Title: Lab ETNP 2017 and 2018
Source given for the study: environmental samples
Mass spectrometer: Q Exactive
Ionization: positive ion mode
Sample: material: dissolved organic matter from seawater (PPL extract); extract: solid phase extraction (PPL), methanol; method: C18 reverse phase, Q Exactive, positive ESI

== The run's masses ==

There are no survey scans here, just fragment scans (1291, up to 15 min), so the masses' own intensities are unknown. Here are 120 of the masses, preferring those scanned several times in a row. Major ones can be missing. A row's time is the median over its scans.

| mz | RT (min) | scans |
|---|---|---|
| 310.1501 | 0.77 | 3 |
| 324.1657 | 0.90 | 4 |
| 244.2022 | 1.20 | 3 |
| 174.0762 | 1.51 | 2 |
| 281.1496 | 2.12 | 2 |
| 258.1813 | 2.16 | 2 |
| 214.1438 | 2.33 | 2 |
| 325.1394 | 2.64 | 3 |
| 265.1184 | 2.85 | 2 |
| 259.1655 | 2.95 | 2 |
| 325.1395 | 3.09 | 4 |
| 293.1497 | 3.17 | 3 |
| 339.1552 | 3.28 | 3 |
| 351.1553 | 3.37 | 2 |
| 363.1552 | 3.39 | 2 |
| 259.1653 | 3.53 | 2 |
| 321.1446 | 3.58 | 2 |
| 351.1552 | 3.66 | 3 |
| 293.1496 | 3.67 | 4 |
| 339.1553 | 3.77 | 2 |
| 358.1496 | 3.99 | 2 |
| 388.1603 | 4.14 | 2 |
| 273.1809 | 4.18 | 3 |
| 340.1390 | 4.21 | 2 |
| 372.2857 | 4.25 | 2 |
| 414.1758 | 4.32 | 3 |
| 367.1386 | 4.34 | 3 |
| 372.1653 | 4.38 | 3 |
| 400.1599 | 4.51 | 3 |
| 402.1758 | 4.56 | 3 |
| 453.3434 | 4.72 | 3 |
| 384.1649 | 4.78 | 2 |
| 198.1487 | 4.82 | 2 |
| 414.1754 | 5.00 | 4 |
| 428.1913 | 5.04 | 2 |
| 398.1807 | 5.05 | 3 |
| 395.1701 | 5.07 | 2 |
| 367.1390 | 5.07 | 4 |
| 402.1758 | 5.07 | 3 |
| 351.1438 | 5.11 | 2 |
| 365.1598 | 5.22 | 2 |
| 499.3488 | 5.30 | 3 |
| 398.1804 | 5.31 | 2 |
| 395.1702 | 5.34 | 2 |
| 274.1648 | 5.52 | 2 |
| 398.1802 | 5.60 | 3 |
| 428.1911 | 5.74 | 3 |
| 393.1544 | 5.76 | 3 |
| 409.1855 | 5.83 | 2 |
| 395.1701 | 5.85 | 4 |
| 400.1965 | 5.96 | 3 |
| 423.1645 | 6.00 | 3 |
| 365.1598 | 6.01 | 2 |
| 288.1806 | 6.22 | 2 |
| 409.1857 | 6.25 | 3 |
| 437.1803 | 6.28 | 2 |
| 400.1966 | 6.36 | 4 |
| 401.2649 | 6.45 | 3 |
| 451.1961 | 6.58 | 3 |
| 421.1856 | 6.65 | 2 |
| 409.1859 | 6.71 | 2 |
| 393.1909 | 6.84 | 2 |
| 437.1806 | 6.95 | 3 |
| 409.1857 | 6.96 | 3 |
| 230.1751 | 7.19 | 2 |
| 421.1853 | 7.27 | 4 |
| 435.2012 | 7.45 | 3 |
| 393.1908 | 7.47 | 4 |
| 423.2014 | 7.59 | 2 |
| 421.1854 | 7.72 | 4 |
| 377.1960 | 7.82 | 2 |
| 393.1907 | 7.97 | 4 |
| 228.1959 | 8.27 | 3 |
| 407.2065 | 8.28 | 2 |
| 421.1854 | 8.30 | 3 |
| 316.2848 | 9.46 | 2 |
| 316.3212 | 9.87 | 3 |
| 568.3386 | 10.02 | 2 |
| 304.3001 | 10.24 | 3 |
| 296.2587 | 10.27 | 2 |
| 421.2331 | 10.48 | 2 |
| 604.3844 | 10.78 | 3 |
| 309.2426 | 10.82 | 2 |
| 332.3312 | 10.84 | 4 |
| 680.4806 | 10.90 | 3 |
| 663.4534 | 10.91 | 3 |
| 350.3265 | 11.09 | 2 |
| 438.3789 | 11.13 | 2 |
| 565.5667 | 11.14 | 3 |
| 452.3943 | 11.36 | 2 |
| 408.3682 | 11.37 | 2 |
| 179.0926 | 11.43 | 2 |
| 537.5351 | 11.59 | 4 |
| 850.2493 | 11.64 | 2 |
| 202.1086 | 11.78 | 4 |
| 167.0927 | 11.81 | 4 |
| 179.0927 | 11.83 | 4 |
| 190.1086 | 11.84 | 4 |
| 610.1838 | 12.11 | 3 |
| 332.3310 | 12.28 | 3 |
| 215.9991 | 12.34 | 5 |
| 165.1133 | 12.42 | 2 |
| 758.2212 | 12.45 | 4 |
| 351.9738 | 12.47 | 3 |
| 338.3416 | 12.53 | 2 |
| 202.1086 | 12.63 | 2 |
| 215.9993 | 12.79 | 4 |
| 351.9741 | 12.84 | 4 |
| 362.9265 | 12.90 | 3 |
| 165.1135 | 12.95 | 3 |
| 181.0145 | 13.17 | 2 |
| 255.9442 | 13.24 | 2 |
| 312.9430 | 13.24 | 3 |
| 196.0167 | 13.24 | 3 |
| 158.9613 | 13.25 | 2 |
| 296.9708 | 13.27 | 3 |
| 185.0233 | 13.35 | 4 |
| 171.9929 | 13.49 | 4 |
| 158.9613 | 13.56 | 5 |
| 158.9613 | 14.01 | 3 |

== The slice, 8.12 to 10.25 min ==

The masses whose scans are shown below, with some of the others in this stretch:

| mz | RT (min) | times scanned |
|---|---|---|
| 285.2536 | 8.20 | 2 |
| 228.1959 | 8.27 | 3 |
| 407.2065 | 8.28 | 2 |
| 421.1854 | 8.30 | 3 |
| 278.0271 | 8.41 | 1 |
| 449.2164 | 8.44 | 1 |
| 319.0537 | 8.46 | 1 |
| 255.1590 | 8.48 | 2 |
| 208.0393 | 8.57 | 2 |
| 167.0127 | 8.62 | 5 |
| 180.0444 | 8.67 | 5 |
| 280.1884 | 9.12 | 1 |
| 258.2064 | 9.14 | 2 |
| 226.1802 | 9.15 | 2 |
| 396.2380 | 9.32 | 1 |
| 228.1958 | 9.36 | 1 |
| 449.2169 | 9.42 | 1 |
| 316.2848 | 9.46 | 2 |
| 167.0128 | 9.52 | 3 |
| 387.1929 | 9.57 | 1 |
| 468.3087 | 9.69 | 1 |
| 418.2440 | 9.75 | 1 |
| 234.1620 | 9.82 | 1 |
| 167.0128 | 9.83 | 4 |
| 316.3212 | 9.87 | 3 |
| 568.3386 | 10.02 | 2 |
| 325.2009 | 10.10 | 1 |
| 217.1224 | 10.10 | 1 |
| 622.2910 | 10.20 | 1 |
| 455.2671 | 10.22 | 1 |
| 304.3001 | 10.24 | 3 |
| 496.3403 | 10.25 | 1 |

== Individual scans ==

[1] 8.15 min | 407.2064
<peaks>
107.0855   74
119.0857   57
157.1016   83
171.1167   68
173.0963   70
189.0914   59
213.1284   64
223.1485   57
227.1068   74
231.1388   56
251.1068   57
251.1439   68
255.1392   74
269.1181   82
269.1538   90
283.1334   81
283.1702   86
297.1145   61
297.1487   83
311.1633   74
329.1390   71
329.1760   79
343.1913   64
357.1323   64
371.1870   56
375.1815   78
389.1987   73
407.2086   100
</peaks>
Ion C22H31O7+, likely [M+H]+ of C22H30O7; structure open.
Annotated peaks: 407.2086: C22H31O7+ (precursor); 375.1815: C21H27O6+; 343.1913: C21H27O4+; 329.1760: C20H25O4+; 329.1390: C19H21O5+; 297.1487: C19H21O3+; 283.1702: C19H23O2+; 269.1538: C18H21O2+; 231.1388: C15H19O2+; 227.1068: C15H15O2+; 223.1485: C17H19+; 213.1284: C15H17O+; 189.0914: C12H13O2+; 173.0963: C12H13O+; 171.1167: C13H15+; 157.1016: C12H13+; 119.0857: C9H11+; 107.0855: C8H11+

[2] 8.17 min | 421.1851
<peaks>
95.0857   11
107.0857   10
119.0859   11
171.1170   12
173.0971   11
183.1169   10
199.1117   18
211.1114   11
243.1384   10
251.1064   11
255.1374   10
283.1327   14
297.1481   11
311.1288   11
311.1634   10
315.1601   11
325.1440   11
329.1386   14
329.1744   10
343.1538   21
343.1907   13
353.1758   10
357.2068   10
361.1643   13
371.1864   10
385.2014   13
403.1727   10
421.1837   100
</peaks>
Ion C22H29O8+, likely [M+H]+ of C22H28O8; structure open.
Annotated peaks: 421.1837: C22H29O8+ (precursor); 361.1643: C20H25O6+; 343.1907: C21H27O4+; 343.1538: C20H23O5+; 329.1744: C20H25O4+; 329.1386: C19H21O5+; 325.1440: C20H21O4+; 315.1601: C19H23O4+; 311.1634: C20H23O3+; 311.1288: C19H19O4+; 297.1481: C19H21O3+; 283.1327: C18H19O3+; 255.1374: C17H19O2+; 243.1384: C16H19O2+; 211.1114: C15H15O+; 199.1117: C14H15O+; 183.1169: C14H15+; 173.0971: C12H13O+; 171.1170: C13H15+; 119.0859: C9H11+; 107.0857: C8H11+; 95.0857: C7H11+
Structure candidates for C22H28O8 [M+H]+, most likely first: COC1=C(OC)C(=O)C2(C)C(C1)CC1OC(=O)CC3C(CO)=C(OC)C(=O)C2C13C: 0.15; not listed: 0.85

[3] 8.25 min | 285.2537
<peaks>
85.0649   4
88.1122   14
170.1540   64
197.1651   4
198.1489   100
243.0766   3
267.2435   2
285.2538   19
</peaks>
Tentatively N,N'-dipentylhexanediamide, CCCCCNC(=O)CCCCC(=O)NCCCCC (C16H32N2O2, [M+H]+).
Annotated peaks: 285.2538: C16H33N2O2+ (precursor); 198.1489: C11H20NO2+; 197.1651: C11H21N2O+; 170.1540: C10H20NO+; 88.1122: C5H14N+
Structure candidates for C16H32N2O2 [M+H]+, most likely first: N,N'-dipentylhexanediamide, CCCCCNC(=O)CCCCC(=O)NCCCCC: 0.59; N,N'-bis(3-methylbutyl)hexanediamide, CC(C)CCNC(=O)CCCCC(=O)NCCC(C)C: 0.06; not listed: 0.35

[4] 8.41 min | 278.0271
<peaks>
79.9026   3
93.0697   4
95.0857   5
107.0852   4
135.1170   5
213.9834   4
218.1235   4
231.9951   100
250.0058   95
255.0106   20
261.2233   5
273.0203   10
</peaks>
Likely metal adduct ion.

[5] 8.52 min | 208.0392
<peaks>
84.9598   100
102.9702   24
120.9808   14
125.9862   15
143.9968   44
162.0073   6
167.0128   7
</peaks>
Probably not a sample metabolite as such: calcium adduct ion, CaC7H10N3O2+.

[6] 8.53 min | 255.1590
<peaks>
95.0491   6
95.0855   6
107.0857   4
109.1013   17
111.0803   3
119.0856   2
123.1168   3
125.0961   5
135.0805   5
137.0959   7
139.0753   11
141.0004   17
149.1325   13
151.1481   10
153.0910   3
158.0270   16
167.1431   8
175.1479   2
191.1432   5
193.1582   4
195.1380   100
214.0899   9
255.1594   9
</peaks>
Ion C14H23O4+, likely [M+H]+ of C14H22O4; structure open.
Annotated peaks: 255.1594: C14H23O4+ (precursor); 195.1380: C12H19O2+; 193.1582: C13H21O+; 191.1432: C13H19O+; 167.1431: C11H19O+; 151.1481: C11H19+; 149.1325: C11H17+; 139.0753: C8H11O2+; 137.0959: C9H13O+; 135.0805: C9H11O+; 125.0961: C8H13O+; 109.1013: C8H13+; 95.0855: C7H11+; 95.0491: C6H7O+

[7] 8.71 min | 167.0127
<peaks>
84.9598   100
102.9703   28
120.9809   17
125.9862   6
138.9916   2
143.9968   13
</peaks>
Likely inorganic or metal-containing ion.

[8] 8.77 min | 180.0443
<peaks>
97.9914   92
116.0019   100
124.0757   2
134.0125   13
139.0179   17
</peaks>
Probably not a sample metabolite as such: calcium adduct ion, CaC6H10N3O+.

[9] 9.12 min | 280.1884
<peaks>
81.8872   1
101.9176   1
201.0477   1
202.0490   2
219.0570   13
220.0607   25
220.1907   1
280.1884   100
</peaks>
Ion formula C14H27NNaO3+; adduct and structure open. This ion alone may not settle the call.

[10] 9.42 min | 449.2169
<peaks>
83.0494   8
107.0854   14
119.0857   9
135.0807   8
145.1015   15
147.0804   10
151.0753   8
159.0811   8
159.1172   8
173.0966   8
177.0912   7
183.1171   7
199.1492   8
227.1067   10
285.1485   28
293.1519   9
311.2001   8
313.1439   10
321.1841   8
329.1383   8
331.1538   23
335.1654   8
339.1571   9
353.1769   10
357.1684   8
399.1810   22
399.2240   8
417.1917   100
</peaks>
Losses from the precursor: CH4O to 417.1917. Small ions: 159.1172 C12H15+, 145.1015 C11H13+, 135.0807 C9H11O+, 119.0857 C9H11+, 107.0854 C8H11+, 83.0494 C5H7O+. No formula scored well. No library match.

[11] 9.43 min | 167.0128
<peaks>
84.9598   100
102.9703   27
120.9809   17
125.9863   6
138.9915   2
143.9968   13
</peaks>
Likely inorganic or metal-containing ion.

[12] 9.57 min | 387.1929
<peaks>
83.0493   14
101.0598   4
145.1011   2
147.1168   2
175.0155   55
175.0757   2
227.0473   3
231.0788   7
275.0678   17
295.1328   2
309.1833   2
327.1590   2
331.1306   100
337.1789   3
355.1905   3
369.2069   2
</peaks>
Best ion formula, uncertain: C21H27N2O5+.

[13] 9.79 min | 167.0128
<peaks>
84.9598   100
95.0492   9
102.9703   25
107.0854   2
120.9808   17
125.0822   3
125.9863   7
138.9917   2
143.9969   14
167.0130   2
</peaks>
Likely inorganic or metal-containing ion.

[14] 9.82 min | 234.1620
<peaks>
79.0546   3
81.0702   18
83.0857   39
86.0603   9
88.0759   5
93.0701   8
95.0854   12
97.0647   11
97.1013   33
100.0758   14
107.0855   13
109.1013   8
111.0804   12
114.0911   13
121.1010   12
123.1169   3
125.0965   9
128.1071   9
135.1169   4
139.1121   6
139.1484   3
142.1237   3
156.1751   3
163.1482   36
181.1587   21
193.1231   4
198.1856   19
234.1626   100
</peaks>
Tentatively 12-chlorododecanamide, NC(=O)CCCCCCCCCCCCl or a related isomer (C12H24ClNO, [M+H]+).
Annotated peaks: 234.1626: C12H25ClNO+ (precursor); 198.1856: C12H24NO+; 156.1751: C10H22N+; 139.1484: C10H19+; 128.1071: C7H14NO+; 125.0965: C8H13O+; 123.1169: C9H15+; 121.1010: C9H13+; 114.0911: C6H12NO+; 111.0804: C7H11O+; 109.1013: C8H13+; 107.0855: C8H11+; 100.0758: C5H10NO+; 97.1013: C7H13+; 97.0647: C6H9O+; 95.0854: C7H11+; 93.0701: C7H9+; 88.0759: C4H10NO+; 86.0603: C4H8NO+; 83.0857: C6H11+; 81.0702: C6H9+; 79.0546: C6H7+

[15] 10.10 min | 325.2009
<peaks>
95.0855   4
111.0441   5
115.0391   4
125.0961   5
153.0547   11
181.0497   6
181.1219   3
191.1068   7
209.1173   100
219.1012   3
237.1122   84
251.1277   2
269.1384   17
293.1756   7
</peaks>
Ion C18H29O5+, likely [M+H]+ of C18H28O5; structure open.
Annotated peaks: 293.1756: C17H25O4+; 269.1384: C14H21O5+; 237.1122: C13H17O4+; 209.1173: C12H17O3+; 191.1068: C12H15O2+; 181.0497: C9H9O4+; 153.0547: C8H9O3+; 125.0961: C8H13O+; 111.0441: C6H7O2+; 95.0855: C7H11+

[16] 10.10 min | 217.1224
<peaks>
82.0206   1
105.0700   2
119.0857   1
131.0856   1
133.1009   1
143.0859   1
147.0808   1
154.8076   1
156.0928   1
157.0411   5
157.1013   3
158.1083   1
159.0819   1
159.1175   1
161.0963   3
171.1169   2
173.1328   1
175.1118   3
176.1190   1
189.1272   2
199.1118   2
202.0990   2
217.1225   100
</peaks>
Ion formula C14H17O2+; adduct and structure open.
Annotated peaks: 217.1225: C14H17O2+ (precursor); 202.0990: C13H14O2+•; 199.1118: C14H15O+; 189.1272: C13H17O+; 176.1190: C12H16O+•; 175.1118: C12H15O+; 173.1328: C13H17+; 171.1169: C13H15+; 161.0963: C11H13O+; 159.1175: C12H15+; 158.1083: C12H14+•; 157.1013: C12H13+; 156.0928: C12H12+•; 147.0808: C10H11O+; 143.0859: C11H11+; 133.1009: C10H13+; 131.0856: C10H11+; 119.0857: C9H11+; 105.0700: C8H9+

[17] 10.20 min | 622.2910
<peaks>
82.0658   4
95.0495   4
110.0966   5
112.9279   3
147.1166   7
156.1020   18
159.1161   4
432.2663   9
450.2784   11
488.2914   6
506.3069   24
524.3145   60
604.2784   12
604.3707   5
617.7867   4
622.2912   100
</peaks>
Losses from the precursor: H3PO4 to 524.3145. Small ions: 156.1020 C8H14NO2+, 147.1166 C11H15+, 110.0966 C7H12N+, 95.0495 C6H7O+. No formula scored well. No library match.

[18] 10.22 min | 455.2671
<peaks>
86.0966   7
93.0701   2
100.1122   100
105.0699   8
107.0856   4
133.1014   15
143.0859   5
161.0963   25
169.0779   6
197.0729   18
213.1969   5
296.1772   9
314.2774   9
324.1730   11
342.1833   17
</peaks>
Small ions: 143.0859 C11H11+, 133.1014 C10H13+, 105.0699 C8H9+, 100.1122 C6H14N+, 86.0966 C5H12N+. No formula scored well. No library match.

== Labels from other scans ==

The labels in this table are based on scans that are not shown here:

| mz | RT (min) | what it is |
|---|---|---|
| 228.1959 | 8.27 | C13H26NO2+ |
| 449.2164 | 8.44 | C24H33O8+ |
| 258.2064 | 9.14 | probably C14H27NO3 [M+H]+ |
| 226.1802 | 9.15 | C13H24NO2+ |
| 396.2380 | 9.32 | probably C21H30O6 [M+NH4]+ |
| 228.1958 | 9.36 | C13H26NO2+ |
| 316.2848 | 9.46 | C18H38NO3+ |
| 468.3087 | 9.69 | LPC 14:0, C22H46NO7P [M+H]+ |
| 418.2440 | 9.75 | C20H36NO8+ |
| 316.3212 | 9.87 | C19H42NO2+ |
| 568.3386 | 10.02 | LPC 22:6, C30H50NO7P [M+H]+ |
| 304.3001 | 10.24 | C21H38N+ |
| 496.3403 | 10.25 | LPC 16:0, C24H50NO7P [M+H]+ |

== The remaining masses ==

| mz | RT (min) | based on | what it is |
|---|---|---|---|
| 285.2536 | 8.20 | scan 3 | tentatively N,N'-dipentylhexanediamide, C16H32N2O2 [M+H]+, usually a lab contaminant |
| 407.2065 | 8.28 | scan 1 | probably C22H30O7 [M+H]+ |
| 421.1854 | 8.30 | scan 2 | probably C22H28O8 [M+H]+ |
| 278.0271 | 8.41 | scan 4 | probably a metal adduct ion |
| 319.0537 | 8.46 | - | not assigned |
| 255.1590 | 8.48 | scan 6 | probably C14H22O4 [M+H]+ |
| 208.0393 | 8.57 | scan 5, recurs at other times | probably a calcium adduct ion (perhaps background, or a peak's tail) |
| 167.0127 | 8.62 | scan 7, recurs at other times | probably an inorganic or metal-containing ion (perhaps background, or a peak's tail) |
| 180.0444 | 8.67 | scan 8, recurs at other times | probably a calcium adduct ion (perhaps background, or a peak's tail) |
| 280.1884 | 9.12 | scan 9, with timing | probably [M+Na]+ of the molecule that gives 258.2064 (C14H27NO3) |
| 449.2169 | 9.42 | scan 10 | not assigned |
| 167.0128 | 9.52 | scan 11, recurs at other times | probably an inorganic or metal-containing ion (perhaps background, or a peak's tail) |
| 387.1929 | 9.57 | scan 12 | tentatively C21H27N2O5+ |
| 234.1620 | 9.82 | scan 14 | tentatively 12-chlorododecanamide or an isomer, C12H24ClNO [M+H]+ |
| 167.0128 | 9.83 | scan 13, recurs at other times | probably an inorganic or metal-containing ion (perhaps background, or a peak's tail) |
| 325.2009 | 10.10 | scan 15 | probably C18H28O5 [M+H]+ |
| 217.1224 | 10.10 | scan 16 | C14H17O2+ |
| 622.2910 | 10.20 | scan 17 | not assigned |
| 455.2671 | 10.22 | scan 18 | not assigned |

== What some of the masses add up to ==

- At 9.14 min, 2 masses probably come from one molecule, C14H27NO3: 258.2064 [M+H]+ and 280.1884 [M+Na]+.